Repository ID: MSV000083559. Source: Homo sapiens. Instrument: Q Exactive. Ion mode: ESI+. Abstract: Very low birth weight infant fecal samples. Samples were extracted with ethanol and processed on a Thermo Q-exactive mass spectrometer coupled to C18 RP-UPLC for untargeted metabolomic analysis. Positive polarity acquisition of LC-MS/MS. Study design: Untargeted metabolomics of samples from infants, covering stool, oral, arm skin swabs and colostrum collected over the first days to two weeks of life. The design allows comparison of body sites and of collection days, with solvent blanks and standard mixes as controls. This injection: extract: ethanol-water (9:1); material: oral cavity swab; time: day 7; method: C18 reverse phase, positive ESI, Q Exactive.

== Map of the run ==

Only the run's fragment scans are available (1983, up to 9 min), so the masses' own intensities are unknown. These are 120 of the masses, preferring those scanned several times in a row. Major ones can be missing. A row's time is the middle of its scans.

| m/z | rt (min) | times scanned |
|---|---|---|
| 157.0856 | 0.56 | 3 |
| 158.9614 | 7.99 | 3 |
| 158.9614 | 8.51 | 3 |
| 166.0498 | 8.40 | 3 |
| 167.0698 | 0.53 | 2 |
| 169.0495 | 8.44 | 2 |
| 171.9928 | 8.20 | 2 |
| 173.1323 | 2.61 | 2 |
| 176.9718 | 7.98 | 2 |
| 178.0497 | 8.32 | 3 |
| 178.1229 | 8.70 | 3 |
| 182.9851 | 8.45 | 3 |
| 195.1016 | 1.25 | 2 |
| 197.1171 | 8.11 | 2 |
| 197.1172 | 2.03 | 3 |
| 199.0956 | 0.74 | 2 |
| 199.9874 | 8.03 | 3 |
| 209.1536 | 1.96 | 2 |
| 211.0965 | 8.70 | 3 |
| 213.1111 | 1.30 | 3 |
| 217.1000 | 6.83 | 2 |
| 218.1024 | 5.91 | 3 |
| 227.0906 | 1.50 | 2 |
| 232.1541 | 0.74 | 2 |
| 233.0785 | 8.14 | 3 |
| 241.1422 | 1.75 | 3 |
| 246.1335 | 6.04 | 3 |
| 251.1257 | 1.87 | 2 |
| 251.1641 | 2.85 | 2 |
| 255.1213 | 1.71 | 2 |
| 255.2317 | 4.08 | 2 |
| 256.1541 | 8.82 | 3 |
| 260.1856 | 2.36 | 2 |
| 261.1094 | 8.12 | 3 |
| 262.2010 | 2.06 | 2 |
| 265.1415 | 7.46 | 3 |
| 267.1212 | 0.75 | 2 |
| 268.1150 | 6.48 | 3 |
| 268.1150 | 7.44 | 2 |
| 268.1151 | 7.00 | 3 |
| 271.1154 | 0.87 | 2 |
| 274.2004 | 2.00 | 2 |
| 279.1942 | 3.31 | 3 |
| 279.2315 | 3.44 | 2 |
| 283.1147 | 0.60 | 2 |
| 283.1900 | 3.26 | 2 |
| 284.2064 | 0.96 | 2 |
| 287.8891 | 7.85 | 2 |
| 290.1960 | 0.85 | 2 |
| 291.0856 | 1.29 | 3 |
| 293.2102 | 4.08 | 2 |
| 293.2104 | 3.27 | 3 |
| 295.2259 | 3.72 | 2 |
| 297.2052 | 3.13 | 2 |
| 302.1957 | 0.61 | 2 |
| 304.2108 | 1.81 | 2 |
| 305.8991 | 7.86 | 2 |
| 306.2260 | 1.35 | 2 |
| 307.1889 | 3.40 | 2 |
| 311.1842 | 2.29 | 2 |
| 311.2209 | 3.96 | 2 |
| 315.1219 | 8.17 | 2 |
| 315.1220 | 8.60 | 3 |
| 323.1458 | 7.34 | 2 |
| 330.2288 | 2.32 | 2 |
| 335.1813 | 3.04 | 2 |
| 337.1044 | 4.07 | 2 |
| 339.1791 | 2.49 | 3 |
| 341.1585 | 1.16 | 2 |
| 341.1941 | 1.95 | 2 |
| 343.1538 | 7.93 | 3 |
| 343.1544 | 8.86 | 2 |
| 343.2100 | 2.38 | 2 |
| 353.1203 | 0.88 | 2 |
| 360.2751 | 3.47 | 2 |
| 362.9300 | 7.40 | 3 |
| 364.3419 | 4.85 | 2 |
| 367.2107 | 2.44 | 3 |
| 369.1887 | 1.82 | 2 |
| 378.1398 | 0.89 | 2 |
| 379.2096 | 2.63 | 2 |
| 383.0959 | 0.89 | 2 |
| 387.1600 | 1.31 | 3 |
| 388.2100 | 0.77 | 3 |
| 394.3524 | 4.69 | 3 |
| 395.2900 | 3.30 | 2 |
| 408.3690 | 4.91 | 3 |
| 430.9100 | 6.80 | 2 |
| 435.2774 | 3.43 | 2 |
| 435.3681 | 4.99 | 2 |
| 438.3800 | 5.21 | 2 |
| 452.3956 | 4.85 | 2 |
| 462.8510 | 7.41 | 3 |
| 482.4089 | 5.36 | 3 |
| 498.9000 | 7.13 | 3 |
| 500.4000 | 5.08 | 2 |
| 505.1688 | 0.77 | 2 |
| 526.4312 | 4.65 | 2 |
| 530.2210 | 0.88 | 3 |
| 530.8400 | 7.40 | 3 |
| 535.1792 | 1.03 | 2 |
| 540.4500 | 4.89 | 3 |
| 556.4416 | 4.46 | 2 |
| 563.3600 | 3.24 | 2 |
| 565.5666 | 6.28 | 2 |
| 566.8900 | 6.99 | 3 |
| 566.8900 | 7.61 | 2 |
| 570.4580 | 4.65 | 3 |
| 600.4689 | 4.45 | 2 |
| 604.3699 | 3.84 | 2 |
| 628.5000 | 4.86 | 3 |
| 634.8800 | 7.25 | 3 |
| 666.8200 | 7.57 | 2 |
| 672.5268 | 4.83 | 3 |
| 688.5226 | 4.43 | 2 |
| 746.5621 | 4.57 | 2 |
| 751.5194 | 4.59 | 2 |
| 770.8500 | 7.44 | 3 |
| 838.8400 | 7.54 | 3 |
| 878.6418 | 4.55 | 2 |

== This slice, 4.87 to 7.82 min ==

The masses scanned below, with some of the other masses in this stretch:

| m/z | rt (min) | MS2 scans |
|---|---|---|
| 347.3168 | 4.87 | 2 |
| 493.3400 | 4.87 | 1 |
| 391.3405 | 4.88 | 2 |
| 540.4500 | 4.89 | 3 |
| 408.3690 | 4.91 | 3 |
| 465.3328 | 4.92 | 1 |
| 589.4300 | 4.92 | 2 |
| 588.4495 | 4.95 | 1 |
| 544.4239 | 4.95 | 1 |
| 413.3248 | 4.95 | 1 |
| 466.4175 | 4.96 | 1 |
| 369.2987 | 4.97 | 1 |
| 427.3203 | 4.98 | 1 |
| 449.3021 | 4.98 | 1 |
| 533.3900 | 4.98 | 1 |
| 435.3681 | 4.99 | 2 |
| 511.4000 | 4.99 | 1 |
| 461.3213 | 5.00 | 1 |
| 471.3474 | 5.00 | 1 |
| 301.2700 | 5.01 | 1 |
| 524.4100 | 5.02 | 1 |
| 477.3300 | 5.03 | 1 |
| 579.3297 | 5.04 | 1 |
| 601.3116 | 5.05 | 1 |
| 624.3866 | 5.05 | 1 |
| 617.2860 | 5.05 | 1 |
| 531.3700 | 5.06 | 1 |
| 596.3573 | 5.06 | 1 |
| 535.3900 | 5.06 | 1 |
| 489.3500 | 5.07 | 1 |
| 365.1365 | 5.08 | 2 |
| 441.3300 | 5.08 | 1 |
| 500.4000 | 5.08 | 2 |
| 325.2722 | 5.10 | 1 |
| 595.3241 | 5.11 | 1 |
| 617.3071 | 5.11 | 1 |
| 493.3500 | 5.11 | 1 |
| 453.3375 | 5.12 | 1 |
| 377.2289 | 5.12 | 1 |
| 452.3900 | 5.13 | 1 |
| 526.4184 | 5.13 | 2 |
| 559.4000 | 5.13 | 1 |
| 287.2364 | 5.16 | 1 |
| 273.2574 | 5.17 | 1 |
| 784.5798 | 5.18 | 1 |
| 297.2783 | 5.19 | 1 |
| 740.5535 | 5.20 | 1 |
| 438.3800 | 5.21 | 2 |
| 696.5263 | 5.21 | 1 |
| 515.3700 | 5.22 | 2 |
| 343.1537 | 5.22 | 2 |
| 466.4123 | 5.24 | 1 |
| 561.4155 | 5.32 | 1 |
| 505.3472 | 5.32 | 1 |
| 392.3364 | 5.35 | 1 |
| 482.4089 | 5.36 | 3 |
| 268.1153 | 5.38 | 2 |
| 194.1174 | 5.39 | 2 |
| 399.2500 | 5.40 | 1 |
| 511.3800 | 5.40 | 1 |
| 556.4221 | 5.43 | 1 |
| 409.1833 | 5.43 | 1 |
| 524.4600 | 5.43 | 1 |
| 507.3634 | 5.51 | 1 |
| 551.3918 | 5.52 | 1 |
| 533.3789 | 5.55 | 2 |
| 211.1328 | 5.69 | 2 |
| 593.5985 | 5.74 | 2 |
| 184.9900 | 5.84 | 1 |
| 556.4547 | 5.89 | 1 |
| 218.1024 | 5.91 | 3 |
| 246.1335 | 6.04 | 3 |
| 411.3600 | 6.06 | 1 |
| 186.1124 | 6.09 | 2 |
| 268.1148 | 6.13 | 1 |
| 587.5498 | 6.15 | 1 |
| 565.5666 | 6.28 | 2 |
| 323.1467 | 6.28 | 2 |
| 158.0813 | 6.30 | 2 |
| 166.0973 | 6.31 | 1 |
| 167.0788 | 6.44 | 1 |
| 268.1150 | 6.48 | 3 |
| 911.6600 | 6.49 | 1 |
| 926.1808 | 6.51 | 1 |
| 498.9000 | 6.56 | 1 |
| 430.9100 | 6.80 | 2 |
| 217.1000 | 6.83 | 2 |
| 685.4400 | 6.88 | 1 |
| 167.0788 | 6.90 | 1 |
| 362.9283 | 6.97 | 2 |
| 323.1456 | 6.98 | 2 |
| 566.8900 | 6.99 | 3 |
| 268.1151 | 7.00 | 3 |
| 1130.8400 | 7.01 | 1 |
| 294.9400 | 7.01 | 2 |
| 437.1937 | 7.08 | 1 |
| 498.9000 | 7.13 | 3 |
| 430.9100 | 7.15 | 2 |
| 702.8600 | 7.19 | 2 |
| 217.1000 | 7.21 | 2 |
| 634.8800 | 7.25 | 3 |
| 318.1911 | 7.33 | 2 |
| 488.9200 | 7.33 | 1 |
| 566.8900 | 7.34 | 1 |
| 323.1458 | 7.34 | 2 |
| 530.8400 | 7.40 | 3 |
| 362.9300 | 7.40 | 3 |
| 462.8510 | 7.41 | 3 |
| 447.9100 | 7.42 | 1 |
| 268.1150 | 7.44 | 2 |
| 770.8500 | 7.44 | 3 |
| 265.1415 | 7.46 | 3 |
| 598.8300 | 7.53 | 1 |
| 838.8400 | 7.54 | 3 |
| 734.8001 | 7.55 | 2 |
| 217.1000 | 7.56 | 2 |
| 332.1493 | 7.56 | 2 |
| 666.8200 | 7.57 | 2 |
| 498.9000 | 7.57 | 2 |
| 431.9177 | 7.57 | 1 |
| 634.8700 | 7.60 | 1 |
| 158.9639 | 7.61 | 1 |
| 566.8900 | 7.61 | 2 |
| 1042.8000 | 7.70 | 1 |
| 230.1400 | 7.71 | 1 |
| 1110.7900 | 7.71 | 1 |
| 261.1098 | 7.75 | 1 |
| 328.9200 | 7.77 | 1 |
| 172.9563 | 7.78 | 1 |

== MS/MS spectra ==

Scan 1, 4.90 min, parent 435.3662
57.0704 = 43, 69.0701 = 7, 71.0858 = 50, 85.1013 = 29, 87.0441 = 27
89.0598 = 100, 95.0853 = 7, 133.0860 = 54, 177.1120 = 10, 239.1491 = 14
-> Tentatively CCCCCCCCCCCCCCOCCOCCOCCOCCOCCO or a related isomer (C24H50O6, [M+H]+). Likely class: Organooxygen compounds.
Fragment ions:
  57.0704 C4H9+
  69.0701 C5H9+
  71.0858 C5H11+
  85.1013 C6H13+
  87.0441 C4H7O2+
  95.0853 C7H11+
  239.1491 C10H23O6+

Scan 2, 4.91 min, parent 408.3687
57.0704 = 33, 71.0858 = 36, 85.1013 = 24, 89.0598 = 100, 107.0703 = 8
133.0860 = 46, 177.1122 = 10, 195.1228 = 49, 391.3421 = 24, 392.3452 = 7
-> Tentatively 2-[2-[2-(2-tetradecoxyethoxy)ethoxy]ethoxy]ethanol, CCCCCCCCCCCCCCOCCOCCOCCOCCO or a related isomer (C22H46O5, [M+NH4]+). Likely class: Organooxygen compounds.
Fragment ions:
  57.0704 C4H9+
  71.0858 C5H11+
  85.1013 C6H13+
  107.0703 C4H11O3+
  195.1228 C8H19O5+
  391.3421 C22H47O5+ (loss of NH3)

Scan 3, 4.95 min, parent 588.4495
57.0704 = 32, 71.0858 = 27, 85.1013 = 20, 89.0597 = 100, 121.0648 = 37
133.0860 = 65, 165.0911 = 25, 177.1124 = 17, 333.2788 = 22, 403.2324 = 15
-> Tentatively CCCCCCCCCCCCc1ccc(OCCOCCOCCOCCOCCOCCOCCO)cc1 or a related isomer (C32H58O8, [M+NH4]+).
Fragment ions:
  57.0704 C4H9+
  71.0858 C5H11+
  85.1013 C6H13+
  121.0648 C8H9O+
  165.0911 C10H13O2+
  403.2324 C20H35O8+
Chance of each structure for C32H58O8 [M+NH4]+:
  CCCCCCCCCCCCc1ccc(OCCOCCOCCOCCOCCOCCOCCO)cc1: 0.09
  CCCCCCCCCCC(C)c1ccc(OCCOCCOCCOCCOCCOCCOCCO)cc1 (in silico): 0.03
  not listed: 0.88

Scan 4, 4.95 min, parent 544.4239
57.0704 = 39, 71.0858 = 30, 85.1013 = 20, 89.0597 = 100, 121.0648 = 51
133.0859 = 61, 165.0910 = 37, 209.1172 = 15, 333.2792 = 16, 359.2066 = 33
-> Likely formula C30H54O7 ([M+NH4]+, ion C30H58NO7+). Likely class: Benzene and substituted derivatives.
Fragment ions:
  57.0704 C4H9+
  71.0858 C5H11+
  85.1013 C6H13+
  121.0648 C8H9O+
  165.0910 C10H13O2+
  209.1172 C12H17O3+
  359.2066 C18H31O7+

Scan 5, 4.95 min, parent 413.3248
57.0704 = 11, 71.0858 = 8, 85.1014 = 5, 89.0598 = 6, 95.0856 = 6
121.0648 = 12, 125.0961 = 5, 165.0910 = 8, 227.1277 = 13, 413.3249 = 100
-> Comes out with scan 2, and the two masses fit one molecule, C22H46O5, as [M+NH4]+ there and [M+Na]+ here. Going by this scan only: Best ion formula, uncertain: C24H45O5+. Another ion of the same compound would help confirm this.
Fragment ions:
  57.0704 C4H9+
  71.0858 C5H11+
  85.1014 C6H13+
  95.0856 C7H11+
  121.0648 C8H9O+
  165.0910 C10H13O2+
  227.1277 C12H19O4+
  413.3249 C24H45O5+ precursor

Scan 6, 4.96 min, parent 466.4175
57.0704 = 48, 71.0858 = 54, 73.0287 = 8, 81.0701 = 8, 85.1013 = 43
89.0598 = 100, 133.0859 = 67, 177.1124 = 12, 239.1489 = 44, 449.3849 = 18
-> Low-mass fragments fit 89.0598 C4H9O2+, 85.1013 C6H13+, 81.0701 C6H9+, 73.0287 C3H5O2+, 71.0858 C5H11+, 57.0704 C4H9+. No confident formula. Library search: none.

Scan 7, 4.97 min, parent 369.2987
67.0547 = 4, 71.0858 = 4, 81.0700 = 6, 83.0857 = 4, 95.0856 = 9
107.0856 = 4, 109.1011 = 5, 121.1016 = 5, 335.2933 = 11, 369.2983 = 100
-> Best ion formula, uncertain: C22H41O4+. This scan alone may not settle the call.
Fragment ions:
  67.0547 C5H7+
  71.0858 C5H11+
  81.0700 C6H9+
  83.0857 C6H11+
  95.0856 C7H11+
  107.0856 C8H11+
  109.1011 C8H13+
  369.2983 C22H41O4+ precursor

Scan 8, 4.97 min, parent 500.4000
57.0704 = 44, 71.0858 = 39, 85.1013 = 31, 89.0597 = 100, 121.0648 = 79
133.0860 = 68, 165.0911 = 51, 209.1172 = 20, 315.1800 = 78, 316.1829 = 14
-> Low-mass fragments fit 89.0597 C4H9O2+, 85.1013 C6H13+, 71.0858 C5H11+, 57.0704 C4H9+. No confident formula. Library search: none.

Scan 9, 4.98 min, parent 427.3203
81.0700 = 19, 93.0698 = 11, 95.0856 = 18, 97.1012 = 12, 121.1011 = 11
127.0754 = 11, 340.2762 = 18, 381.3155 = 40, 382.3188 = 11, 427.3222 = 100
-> Best ion formula, uncertain: C28H43O3+. This scan alone may not settle the call.
Fragment ions:
  81.0700 C6H9+
  93.0698 C7H9+
  95.0856 C7H11+
  97.1012 C7H13+
  127.0754 C7H11O2+
  340.2762 C24H36O+•
  381.3155 C27H41O+ (loss of CH2O2)
  427.3222 C28H43O3+ precursor

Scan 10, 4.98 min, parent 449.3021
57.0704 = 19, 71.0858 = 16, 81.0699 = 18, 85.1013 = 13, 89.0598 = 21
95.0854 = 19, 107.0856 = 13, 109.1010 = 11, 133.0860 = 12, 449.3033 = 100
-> Best ion formula, uncertain: C28H42NaO3+. This scan alone may not settle the call.
Fragment ions:
  57.0704 C4H9+
  71.0858 C5H11+
  81.0699 C6H9+
  85.1013 C6H13+
  95.0854 C7H11+
  107.0856 C8H11+
  109.1010 C8H13+
  449.3033 C28H42NaO3+ precursor

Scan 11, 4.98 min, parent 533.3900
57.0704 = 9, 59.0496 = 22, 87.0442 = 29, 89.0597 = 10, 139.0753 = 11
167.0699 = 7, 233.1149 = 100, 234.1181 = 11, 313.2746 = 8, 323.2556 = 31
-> Low-mass fragments fit 89.0597 C4H9O2+, 87.0442 C4H7O2+, 59.0496 C3H7O+, 57.0704 C4H9+. No confident formula. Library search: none.

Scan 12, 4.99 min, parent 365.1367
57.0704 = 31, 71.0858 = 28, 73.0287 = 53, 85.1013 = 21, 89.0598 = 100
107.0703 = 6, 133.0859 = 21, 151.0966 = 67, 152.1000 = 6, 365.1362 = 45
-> Best ion formula, uncertain: C20H22NaO5+. Another ion of the same compound would help confirm this.
Fragment ions:
  57.0704 C4H9+
  71.0858 C5H11+
  73.0287 C3H5O2+
  85.1013 C6H13+
  107.0703 C4H11O3+
  151.0966 C6H15O4+
  365.1362 C20H22NaO5+ precursor

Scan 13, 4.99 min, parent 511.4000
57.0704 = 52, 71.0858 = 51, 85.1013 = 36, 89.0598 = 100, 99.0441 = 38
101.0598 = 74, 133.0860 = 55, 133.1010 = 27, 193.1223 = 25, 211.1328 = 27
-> Ranked ion formulas (unconfirmed): C30H55O6+ 0.86. If right, neutral C30H54O6, [M+H]+. If C30H55O6+: assigned ions: 211.1328 C12H19O3+, 193.1223 C12H17O2+, 101.0598 C5H9O2+, 99.0441 C5H7O2+, 85.1013 C6H13+, 71.0858 C5H11+, 57.0704 C4H9+. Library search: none.

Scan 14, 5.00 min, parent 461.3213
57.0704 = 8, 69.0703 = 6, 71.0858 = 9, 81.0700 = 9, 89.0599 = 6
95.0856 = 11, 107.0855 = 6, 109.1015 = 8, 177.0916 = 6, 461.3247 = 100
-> Low-mass fragments fit 109.1015 C8H13+, 107.0855 C8H11+, 95.0856 C7H11+, 89.0599 C4H9O2+, 81.0700 C6H9+, 71.0858 C5H11+, 69.0703 C5H9+, 57.0704 C4H9+. Ranked ion formulas (unconfirmed): C23H45N2O7+ 0.37. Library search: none.

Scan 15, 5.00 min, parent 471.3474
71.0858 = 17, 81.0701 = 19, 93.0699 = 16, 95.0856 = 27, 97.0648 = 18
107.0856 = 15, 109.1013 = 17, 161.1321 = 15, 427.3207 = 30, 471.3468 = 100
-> Likely formula C30H46O4 ([M+H]+, ion C30H47O4+). Likely class: Prenol lipids. This scan alone may not settle the call.
Fragment ions:
  71.0858 C5H11+
  81.0701 C6H9+
  93.0699 C7H9+
  95.0856 C7H11+
  97.0648 C6H9O+
  107.0856 C8H11+
  109.1013 C8H13+
  161.1321 C12H17+
  427.3207 C28H43O3+ (loss of C2H4O)
  471.3468 C30H47O4+ precursor

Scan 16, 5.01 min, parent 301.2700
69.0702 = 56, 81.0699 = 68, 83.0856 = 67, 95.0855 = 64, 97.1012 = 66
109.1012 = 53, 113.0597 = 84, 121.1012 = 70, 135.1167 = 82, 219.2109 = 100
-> Low-mass fragments fit 97.1012 C7H13+, 95.0855 C7H11+, 83.0856 C6H11+, 81.0699 C6H9+, 69.0702 C5H9+. No confident formula. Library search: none.

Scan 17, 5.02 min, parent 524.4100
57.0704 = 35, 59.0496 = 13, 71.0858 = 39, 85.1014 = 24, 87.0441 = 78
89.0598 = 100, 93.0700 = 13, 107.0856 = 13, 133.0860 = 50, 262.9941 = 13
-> Low-mass fragments fit 107.0856 C8H11+, 93.0700 C7H9+, 89.0598 C4H9O2+, 87.0441 C4H7O2+, 85.1014 C6H13+, 71.0858 C5H11+, 59.0496 C3H7O+, 57.0704 C4H9+. Ranked ion formulas (unconfirmed): C27H59NO6P+ 0.16. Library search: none.

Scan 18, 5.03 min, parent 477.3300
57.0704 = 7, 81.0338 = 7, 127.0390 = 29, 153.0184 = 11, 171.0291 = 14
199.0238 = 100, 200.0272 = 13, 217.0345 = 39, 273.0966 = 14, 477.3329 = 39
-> Low-mass fragments fit 127.0390 C6H7O3+, 81.0338 C5H5O+, 57.0704 C4H9+. No confident formula. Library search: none.

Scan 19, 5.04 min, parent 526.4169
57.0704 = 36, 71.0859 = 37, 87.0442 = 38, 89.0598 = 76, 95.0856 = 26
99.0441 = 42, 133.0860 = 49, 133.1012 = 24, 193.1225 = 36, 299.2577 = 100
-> Low-mass fragments fit 99.0441 C5H7O2+, 95.0856 C7H11+, 89.0598 C4H9O2+, 87.0442 C4H7O2+, 71.0859 C5H11+, 57.0704 C4H9+. No confident formula. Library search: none.

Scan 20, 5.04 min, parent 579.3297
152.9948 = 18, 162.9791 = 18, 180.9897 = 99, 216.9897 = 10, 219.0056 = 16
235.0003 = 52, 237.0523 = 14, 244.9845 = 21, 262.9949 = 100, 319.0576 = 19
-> Likely formula C28H51O10P ([M+H]+, ion C28H52O10P+).
Fragment ions:
  152.9948 C3H6O5P+
  162.9791 C4H4O5P+
  180.9897 C4H6O6P+
  216.9897 C7H6O6P+
  219.0056 C7H8O6P+
  235.0003 C7H8O7P+
  237.0523 C8H14O6P+
  244.9845 C8H6O7P+
  262.9949 C8H8O8P+
Chance of each structure for C28H51O10P [M+H]+:
  CCCCOC(=O)CC(C(=O)OCCCC)P(=O)(OCCCC)C(CC(=O)OCCCC)C(=O)OCCCC (in silico): 0.18
  not listed: 0.82

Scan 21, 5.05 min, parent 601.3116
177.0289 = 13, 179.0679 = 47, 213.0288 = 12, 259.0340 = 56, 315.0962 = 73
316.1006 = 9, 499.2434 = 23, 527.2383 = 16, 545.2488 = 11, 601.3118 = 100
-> Appears at about the same time as scan 20, and the two masses fit one molecule, C28H51O10P, as [M+H]+ there and [M+Na]+ here. So this ion is probably C28H51NaO10P+.
Fragment ions:
  177.0289 C4H11NaO4P+
  179.0679 C8H12NaO3+
  213.0288 C7H11NaO4P+
  259.0340 C8H13NaO6P+
  315.0962 C12H21NaO6P+
  527.2383 C24H41NaO9P+ (loss of C4H10O)
  545.2488 C24H43NaO10P+ (loss of C4H8)
  601.3118 C28H51NaO10P+ precursor

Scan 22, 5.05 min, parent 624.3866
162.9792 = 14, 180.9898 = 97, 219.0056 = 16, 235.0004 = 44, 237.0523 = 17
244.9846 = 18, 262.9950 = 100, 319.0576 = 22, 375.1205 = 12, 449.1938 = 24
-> Best ion formula, uncertain: C30H59NO10P+.
Fragment ions:
  162.9792 C4H4O5P+
  180.9898 C4H6O6P+
  219.0056 C7H8O6P+
  235.0004 C7H8O7P+
  237.0523 C8H14O6P+
  244.9846 C8H6O7P+
  262.9950 C8H8O8P+
  319.0576 C12H16O8P+

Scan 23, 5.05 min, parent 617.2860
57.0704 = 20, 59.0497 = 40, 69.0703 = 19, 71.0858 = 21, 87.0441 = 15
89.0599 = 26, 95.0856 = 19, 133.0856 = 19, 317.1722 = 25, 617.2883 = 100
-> Appears at about the same time as scan 20, and the two masses fit one molecule, C28H51O10P, as [M+H]+ there and [M+K]+ here. That would make the ion C28H51KO10P+.
Fragment ions:
  57.0704 C4H9+
  59.0497 C3H7O+
  69.0703 C5H9+
  71.0858 C5H11+
  87.0441 C4H7O2+
  89.0599 C4H9O2+
  95.0856 C7H11+
  617.2883 C28H51KO10P+ precursor

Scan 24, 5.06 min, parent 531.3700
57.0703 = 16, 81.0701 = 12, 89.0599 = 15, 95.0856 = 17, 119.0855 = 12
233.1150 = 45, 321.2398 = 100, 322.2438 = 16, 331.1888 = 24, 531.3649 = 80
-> Low-mass fragments fit 119.0855 C9H11+, 95.0856 C7H11+, 89.0599 C4H9O2+, 81.0701 C6H9+, 57.0703 C4H9+. No confident formula. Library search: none.

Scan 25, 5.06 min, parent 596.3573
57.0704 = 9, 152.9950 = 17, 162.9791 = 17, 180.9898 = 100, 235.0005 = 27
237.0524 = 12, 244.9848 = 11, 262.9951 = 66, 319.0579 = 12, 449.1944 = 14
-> Appears at about the same time as scan 20, and the two masses fit one molecule, C28H51O10P, as [M+H]+ there and [M+NH4]+ here. So this ion is probably C28H55NO10P+.
Fragment ions:
  57.0704 C4H9+
  152.9950 C3H6O5P+
  162.9791 C4H4O5P+
  180.9898 C4H6O6P+
  235.0005 C7H8O7P+
  237.0524 C8H14O6P+
  244.9848 C8H6O7P+
  262.9951 C8H8O8P+
  319.0579 C12H16O8P+
Chance of each structure for C28H51O10P [M+NH4]+:
  CCCCOC(=O)CC(C(=O)OCCCC)P(=O)(OCCCC)C(CC(=O)OCCCC)C(=O)OCCCC (in silico): 0.16
  not listed: 0.84

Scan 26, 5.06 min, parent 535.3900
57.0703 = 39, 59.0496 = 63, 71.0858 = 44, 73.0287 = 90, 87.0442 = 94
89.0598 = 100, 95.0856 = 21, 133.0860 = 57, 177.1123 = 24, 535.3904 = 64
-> Low-mass fragments fit 95.0856 C7H11+, 89.0598 C4H9O2+, 87.0442 C4H7O2+, 73.0287 C3H5O2+, 71.0858 C5H11+, 59.0496 C3H7O+, 57.0703 C4H9+. No confident formula. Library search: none.

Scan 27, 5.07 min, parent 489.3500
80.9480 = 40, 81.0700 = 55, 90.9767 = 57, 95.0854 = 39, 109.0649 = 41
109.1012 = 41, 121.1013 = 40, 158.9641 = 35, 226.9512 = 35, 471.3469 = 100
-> Low-mass fragments fit 109.1012 C8H13+, 109.0649 C7H9O+, 95.0854 C7H11+, 81.0700 C6H9+. No confident formula. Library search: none.

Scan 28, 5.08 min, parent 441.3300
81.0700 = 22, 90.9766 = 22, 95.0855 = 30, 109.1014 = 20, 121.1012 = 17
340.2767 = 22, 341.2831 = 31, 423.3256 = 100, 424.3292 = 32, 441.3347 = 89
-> Low-mass fragments fit 109.1014 C8H13+, 95.0855 C7H11+, 81.0700 C6H9+. No confident formula. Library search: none.

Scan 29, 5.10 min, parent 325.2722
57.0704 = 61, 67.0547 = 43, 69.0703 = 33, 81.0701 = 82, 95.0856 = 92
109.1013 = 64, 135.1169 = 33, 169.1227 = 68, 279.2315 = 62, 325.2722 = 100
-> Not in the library, but it fragments like FA 18:1 offset by +42.0106 = +C2H2O. 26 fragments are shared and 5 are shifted. So [M+H]+ of C20H36O3. The formula is firmer than the structure.
Fragment ions:
  57.0704 C4H9+
  67.0547 C5H7+
  69.0703 C5H9+
  81.0701 C6H9+
  95.0856 C7H11+
  109.1013 C8H13+
  135.1169 C10H15+
  169.1227 C10H17O2+
  325.2722 C20H37O3+ precursor

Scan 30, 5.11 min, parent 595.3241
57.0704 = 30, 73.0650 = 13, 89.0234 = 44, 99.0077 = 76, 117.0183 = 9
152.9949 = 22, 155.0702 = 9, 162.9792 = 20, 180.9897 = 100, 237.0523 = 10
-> Best ion formula, uncertain: C28H52O11P+.
Fragment ions:
  57.0704 C4H9+
  73.0650 C4H9O+
  89.0234 C3H5O3+
  99.0077 C4H3O3+
  117.0183 C4H5O4+
  152.9949 C3H6O5P+
  155.0702 C8H11O3+
  162.9792 C4H4O5P+
  180.9897 C4H6O6P+
  237.0523 C8H14O6P+

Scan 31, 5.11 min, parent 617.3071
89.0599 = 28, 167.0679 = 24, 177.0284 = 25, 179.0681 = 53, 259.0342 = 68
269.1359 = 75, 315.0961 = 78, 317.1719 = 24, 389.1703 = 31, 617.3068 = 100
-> Low-mass fragments fit 89.0599 C4H9O2+. No confident formula. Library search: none.

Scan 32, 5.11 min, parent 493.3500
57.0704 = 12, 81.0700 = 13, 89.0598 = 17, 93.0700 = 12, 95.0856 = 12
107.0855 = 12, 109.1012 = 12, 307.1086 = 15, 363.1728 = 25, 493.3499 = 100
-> Best ion formula, uncertain: C27H50NaO6+. This spectrum alone may not be enough to confirm it.
Fragment ions:
  57.0704 C4H9+
  81.0700 C6H9+
  93.0700 C7H9+
  95.0856 C7H11+
  107.0855 C8H11+
  109.1012 C8H13+
  493.3499 C27H50NaO6+ precursor

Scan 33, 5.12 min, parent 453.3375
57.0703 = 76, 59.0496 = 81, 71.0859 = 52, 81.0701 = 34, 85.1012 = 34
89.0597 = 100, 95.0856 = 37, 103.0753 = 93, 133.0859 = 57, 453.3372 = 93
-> Best ion formula, uncertain: C30H45O3+. This scan alone may not settle the call.
Fragment ions:
  57.0703 C4H9+
  59.0496 C3H7O+
  71.0859 C5H11+
  81.0701 C6H9+
  85.1012 C6H13+
  95.0856 C7H11+
  103.0753 C5H11O2+
  453.3372 C30H45O3+ precursor

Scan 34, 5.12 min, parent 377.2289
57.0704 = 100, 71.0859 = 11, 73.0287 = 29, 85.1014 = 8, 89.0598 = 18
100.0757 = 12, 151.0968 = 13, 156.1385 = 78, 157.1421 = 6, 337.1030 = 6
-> Low-mass fragments fit 156.1385 C9H18NO+, 89.0598 C4H9O2+, 85.1014 C6H13+, 73.0287 C3H5O2+, 71.0859 C5H11+, 57.0704 C4H9+. Ranked ion formulas (unconfirmed): C17H33N2O7+ 0.12. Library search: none.

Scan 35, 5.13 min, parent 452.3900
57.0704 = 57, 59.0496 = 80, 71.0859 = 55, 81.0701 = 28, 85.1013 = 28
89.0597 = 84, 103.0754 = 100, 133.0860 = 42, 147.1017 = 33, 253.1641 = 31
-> Low-mass fragments fit 147.1017 C7H15O3+, 103.0754 C5H11O2+, 89.0597 C4H9O2+, 85.1013 C6H13+, 81.0701 C6H9+, 71.0859 C5H11+, 59.0496 C3H7O+, 57.0704 C4H9+. No confident formula. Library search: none.

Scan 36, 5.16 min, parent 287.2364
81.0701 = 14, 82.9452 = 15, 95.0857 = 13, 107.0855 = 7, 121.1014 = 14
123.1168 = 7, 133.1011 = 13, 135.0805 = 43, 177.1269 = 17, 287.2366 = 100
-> Composition C20H31O+; not identified further.
Fragment ions:
  81.0701 C6H9+
  95.0857 C7H11+
  107.0855 C8H11+
  123.1168 C9H15+
  177.1269 C12H17O+
  287.2366 C20H31O+ precursor

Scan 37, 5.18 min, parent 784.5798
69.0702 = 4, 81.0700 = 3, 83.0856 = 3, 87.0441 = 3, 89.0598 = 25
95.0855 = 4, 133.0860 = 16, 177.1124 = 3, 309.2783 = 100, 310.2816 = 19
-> Likely formula C40H78O13 ([M+NH4]+, ion C40H82NO13+).
Fragment ions:
  89.0598 C4H9O2+
  309.2783 C20H37O2+
Chance of each structure for C40H78O13 [M+NH4]+:
  CCCCCCCCC=CCCCCCCCC(=O)OCCOCCOCCOCCOCCOCCOCCOCCOCCOCCOCCO (in silico): 0.20
  not listed: 0.80

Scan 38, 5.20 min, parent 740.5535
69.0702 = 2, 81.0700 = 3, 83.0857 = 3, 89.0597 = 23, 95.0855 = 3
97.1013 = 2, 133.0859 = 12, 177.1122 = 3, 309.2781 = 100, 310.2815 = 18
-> Likely formula C38H74O12 ([M+NH4]+, ion C38H78NO12+).
Fragment ions:
  89.0597 C4H9O2+
  309.2781 C20H37O2+
Chance of each structure for C38H74O12 [M+NH4]+:
  CCCCCCCCC=CCCCCCCCC(=O)OCCOCCOCCOCCOCCOCCOCCOCCOCCOCCO (in silico): 0.22
  not listed: 0.78

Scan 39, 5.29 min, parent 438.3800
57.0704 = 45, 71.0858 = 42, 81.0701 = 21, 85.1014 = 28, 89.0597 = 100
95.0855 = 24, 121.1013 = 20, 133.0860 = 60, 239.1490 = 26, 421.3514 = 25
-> Likely formula C23H48O6 ([M+NH4]+, ion C23H52NO6+). Likely class: Organooxygen compounds.
Fragment ions:
  57.0704 C4H9+
  71.0858 C5H11+
  81.0701 C6H9+
  85.1014 C6H13+
  95.0855 C7H11+
  239.1490 C10H23O6+
  421.3514 C23H49O6+ (loss of NH3)
Chance of each structure for C23H48O6 [M+NH4]+:
  2-[2-[2-[2-(2-tridecoxyethoxy)ethoxy]ethoxy]ethoxy]ethanol, CCCCCCCCCCCCCOCCOCCOCCOCCOCCO: 0.29
  not listed: 0.71

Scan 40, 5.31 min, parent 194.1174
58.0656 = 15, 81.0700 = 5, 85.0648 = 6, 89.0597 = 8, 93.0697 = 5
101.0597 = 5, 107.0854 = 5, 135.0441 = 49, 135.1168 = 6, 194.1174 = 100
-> Composition C11H16NO2+; not identified further.
Fragment ions:
  58.0656 C3H8N+
  81.0700 C6H9+
  85.0648 C5H9O+
  93.0697 C7H9+
  101.0597 C5H9O2+ (loss of C6H7N)
  107.0854 C8H11+ (loss of C3H5NO2)
  135.0441 C8H7O2+ (loss of C3H9N)
  135.1168 C10H15+ (loss of CHNO2)
  194.1174 C11H16NO2+ precursor
Chance of each structure for C11H16NO2 [M]+:
  (4-carboxyphenyl)methyl-trimethylazanium, C[N+](C)(C)Cc1ccc(C(=O)O)cc1: 0.15
  not listed: 0.85

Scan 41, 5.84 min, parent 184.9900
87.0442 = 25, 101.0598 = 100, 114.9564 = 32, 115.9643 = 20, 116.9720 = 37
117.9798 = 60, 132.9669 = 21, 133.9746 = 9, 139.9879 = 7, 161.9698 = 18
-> Likely inorganic or metal-containing ion.

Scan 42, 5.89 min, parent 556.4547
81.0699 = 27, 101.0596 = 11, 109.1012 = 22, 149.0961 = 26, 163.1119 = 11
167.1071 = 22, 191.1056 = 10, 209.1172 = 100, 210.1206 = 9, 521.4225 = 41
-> Best ion formula, uncertain: C32H62NO6+. This scan alone may not settle the call.
Fragment ions:
  81.0699 C6H9+
  101.0596 C5H9O2+
  109.1012 C8H13+
  163.1119 C11H15O+
  167.1071 C10H15O2+
  191.1056 C12H15O2+
  209.1172 C12H17O3+
  521.4225 C32H57O5+ (loss of H2O + NH3)

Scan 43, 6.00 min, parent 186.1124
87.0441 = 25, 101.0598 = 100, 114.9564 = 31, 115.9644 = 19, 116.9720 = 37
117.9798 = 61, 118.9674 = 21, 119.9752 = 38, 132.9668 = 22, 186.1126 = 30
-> Best ion formula, uncertain: C9H16NO3+. Much of the strong signal is not assigned to this ion.

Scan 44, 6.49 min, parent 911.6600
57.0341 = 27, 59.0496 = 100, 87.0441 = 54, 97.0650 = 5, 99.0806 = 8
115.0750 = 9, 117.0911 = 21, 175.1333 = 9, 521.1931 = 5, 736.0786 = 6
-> Low-mass fragments fit 117.0911 C6H13O2+, 99.0806 C6H11O+, 87.0441 C4H7O2+, 59.0496 C3H7O+, 57.0341 C3H5O+. No confident formula. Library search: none.

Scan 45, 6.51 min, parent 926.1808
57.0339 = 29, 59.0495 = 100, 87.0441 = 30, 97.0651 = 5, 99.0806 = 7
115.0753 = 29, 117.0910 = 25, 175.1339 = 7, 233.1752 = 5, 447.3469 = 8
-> Low-mass fragments fit 99.0806 C6H11O+, 97.0651 C6H9O+, 87.0441 C4H7O2+, 59.0495 C3H7O+, 57.0339 C3H5O+. No confident formula. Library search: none.

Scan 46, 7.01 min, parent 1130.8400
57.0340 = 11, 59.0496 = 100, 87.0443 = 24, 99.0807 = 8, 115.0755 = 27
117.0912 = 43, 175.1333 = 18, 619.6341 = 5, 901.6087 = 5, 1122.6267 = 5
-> Low-mass fragments fit 117.0912 C6H13O2+, 115.0755 C6H11O2+, 99.0807 C6H11O+, 87.0443 C4H7O2+, 59.0496 C3H7O+, 57.0340 C3H5O+. No confident formula. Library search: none.

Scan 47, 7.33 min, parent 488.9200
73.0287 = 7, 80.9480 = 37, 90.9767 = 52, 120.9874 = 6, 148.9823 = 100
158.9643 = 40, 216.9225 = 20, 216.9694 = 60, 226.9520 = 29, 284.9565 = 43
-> Likely inorganic or metal-containing ion.

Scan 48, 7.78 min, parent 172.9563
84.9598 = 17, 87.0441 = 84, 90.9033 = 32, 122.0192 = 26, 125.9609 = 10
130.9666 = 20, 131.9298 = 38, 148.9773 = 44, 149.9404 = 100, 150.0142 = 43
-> Likely inorganic or metal-containing ion.

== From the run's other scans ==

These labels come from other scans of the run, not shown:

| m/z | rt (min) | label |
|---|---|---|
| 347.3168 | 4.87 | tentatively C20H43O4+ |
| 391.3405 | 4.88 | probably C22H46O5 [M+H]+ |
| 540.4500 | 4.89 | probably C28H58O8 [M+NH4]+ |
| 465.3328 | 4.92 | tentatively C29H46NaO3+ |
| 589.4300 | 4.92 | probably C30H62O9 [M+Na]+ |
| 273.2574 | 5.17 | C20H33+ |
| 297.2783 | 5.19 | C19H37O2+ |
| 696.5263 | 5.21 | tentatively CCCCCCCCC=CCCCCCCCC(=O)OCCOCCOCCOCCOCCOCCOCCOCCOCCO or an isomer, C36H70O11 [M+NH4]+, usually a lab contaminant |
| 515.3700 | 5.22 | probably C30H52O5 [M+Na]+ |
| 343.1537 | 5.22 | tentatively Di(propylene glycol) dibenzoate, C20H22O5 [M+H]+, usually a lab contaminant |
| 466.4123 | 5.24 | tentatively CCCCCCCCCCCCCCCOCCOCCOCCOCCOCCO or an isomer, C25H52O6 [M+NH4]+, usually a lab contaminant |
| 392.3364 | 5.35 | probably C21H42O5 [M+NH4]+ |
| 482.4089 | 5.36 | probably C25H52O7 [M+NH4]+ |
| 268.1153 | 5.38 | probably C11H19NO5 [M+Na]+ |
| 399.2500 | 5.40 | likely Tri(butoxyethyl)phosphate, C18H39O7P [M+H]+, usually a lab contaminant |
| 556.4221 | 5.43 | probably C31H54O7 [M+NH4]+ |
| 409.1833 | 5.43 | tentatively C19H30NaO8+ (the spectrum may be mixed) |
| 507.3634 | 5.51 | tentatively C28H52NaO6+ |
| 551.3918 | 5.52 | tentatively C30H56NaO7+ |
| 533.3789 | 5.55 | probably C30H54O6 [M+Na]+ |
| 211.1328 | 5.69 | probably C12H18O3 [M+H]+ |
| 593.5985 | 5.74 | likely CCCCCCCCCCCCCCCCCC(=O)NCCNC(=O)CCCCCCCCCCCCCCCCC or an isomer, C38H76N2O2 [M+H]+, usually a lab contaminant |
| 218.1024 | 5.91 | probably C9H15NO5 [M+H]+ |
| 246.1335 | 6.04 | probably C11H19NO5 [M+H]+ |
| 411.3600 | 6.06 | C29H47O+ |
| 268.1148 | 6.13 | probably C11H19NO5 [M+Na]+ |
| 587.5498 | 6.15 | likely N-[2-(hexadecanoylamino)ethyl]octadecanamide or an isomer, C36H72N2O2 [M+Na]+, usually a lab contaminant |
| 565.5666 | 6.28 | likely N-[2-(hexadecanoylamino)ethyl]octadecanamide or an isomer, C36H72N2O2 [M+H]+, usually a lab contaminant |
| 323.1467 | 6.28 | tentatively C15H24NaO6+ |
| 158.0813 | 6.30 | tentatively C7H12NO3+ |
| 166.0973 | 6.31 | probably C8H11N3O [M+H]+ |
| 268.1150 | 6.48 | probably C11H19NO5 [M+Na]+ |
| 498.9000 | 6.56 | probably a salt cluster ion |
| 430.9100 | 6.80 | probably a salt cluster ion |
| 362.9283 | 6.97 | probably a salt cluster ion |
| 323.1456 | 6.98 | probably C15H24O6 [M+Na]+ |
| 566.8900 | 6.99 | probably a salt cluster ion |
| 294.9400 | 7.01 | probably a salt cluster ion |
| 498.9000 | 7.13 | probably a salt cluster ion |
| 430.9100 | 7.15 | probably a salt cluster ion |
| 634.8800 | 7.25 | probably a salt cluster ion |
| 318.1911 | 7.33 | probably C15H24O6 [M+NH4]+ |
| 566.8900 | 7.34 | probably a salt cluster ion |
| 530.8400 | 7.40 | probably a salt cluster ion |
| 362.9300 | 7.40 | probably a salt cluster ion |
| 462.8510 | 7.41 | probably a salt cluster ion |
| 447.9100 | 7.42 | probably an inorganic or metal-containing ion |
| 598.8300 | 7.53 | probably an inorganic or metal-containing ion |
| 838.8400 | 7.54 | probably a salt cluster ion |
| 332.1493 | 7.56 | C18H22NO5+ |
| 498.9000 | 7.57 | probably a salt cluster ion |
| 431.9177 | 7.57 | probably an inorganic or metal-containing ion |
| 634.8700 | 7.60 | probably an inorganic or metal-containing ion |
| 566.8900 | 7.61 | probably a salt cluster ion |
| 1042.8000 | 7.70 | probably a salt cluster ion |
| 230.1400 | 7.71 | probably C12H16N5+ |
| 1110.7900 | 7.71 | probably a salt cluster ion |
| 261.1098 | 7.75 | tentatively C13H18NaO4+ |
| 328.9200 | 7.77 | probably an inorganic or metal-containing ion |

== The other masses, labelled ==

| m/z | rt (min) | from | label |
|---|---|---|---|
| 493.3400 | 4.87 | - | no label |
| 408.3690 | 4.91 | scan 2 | tentatively 2-[2-[2-(2-tetradecoxyethoxy)ethoxy]ethoxy]ethanol or an isomer, C22H46O5 [M+NH4]+, usually a lab contaminant |
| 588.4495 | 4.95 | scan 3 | tentatively CCCCCCCCCCCCc1ccc(OCCOCCOCCOCCOCCOCCOCCO)cc1 or an isomer, C32H58O8 [M+NH4]+, usually a lab contaminant |
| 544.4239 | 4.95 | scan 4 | probably C30H54O7 [M+NH4]+ |
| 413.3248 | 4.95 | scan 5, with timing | tentatively C24H45O5+, though it may just be [M+Na]+ of the molecule that gives 408.3690 (C22H46O5), usually a lab contaminant |
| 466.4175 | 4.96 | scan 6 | no label |
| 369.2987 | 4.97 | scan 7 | tentatively C22H41O4+ |
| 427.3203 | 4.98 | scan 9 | tentatively C28H43O3+ |
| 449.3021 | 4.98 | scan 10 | tentatively C28H42NaO3+ |
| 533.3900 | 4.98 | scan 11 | no label |
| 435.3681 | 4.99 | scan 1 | tentatively CCCCCCCCCCCCCCOCCOCCOCCOCCOCCO or an isomer, C24H50O6 [M+H]+, usually a lab contaminant |
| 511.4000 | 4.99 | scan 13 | no label |
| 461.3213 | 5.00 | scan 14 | no label |
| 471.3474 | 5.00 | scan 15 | probably C30H46O4 [M+H]+ |
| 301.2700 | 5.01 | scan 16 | no label |
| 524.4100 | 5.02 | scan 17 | no label |
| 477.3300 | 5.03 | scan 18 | no label |
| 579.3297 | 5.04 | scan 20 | probably C28H51O10P [M+H]+ |
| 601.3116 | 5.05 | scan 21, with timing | probably [M+Na]+ of the molecule that gives 579.3297 (C28H51O10P) |
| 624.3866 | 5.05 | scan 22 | tentatively C30H59NO10P+ |
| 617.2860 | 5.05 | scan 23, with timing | probably [M+K]+ of the molecule that gives 579.3297 (C28H51O10P) |
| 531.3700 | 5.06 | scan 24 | no label |
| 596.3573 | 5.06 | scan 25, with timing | probably [M+NH4]+ of the molecule that gives 579.3297 (C28H51O10P) |
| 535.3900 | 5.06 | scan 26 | no label |
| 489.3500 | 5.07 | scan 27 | no label |
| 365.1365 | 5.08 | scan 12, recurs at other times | tentatively C20H22NaO5+ (perhaps background, or a peak's tail) |
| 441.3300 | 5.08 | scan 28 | no label |
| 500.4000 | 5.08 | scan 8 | no label |
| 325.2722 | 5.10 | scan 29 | probably C20H36O3 [M+H]+ |
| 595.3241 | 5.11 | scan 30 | tentatively C28H52O11P+ |
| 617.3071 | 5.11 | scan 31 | no label |
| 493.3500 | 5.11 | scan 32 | tentatively C27H50NaO6+ |
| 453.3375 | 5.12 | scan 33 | tentatively C30H45O3+ |
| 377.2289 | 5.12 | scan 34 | no label |
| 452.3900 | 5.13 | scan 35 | no label |
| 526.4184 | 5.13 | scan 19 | no label |
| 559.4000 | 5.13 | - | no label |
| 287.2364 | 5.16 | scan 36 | C20H31O+ |
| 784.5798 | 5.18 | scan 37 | probably C40H78O13 [M+NH4]+ |
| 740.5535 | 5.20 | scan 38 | probably C38H74O12 [M+NH4]+ |
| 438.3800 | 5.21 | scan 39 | probably C23H48O6 [M+NH4]+ |
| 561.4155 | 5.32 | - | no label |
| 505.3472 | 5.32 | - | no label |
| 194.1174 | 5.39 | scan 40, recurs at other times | C11H16NO2+ (perhaps background, or a peak's tail) |
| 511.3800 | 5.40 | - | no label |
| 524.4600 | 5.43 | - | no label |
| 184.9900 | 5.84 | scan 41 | probably an inorganic or metal-containing ion |
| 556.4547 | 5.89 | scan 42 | tentatively C32H62NO6+ |
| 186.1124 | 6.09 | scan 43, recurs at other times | tentatively C9H16NO3+ (the spectrum may be mixed) (perhaps background, or a peak's tail) |
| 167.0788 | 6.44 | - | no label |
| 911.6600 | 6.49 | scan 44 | no label |
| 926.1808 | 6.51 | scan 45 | no label |
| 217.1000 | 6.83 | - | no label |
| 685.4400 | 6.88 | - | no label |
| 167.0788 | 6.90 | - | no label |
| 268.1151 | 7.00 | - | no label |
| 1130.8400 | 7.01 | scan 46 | no label |
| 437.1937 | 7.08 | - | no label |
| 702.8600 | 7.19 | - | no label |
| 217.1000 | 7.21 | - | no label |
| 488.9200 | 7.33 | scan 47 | probably an inorganic or metal-containing ion |
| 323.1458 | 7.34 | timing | probably [M+Na]+ of the molecule that gives 318.1911 (C15H24O6) |
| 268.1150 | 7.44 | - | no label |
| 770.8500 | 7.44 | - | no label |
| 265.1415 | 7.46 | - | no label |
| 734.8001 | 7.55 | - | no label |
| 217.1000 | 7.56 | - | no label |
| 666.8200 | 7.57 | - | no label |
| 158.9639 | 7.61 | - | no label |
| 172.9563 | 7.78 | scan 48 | probably an inorganic or metal-containing ion |

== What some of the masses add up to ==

- At 5.04 min, 4 masses probably come from one molecule, C28H51O10P: 579.3297 [M+H]+, 601.3116 [M+Na]+, 596.3573 [M+NH4]+ and 617.2860 [M+K]+.
- At 7.33 min, 2 masses probably come from one molecule, C15H24O6: 318.1911 [M+NH4]+ and 323.1458 [M+Na]+.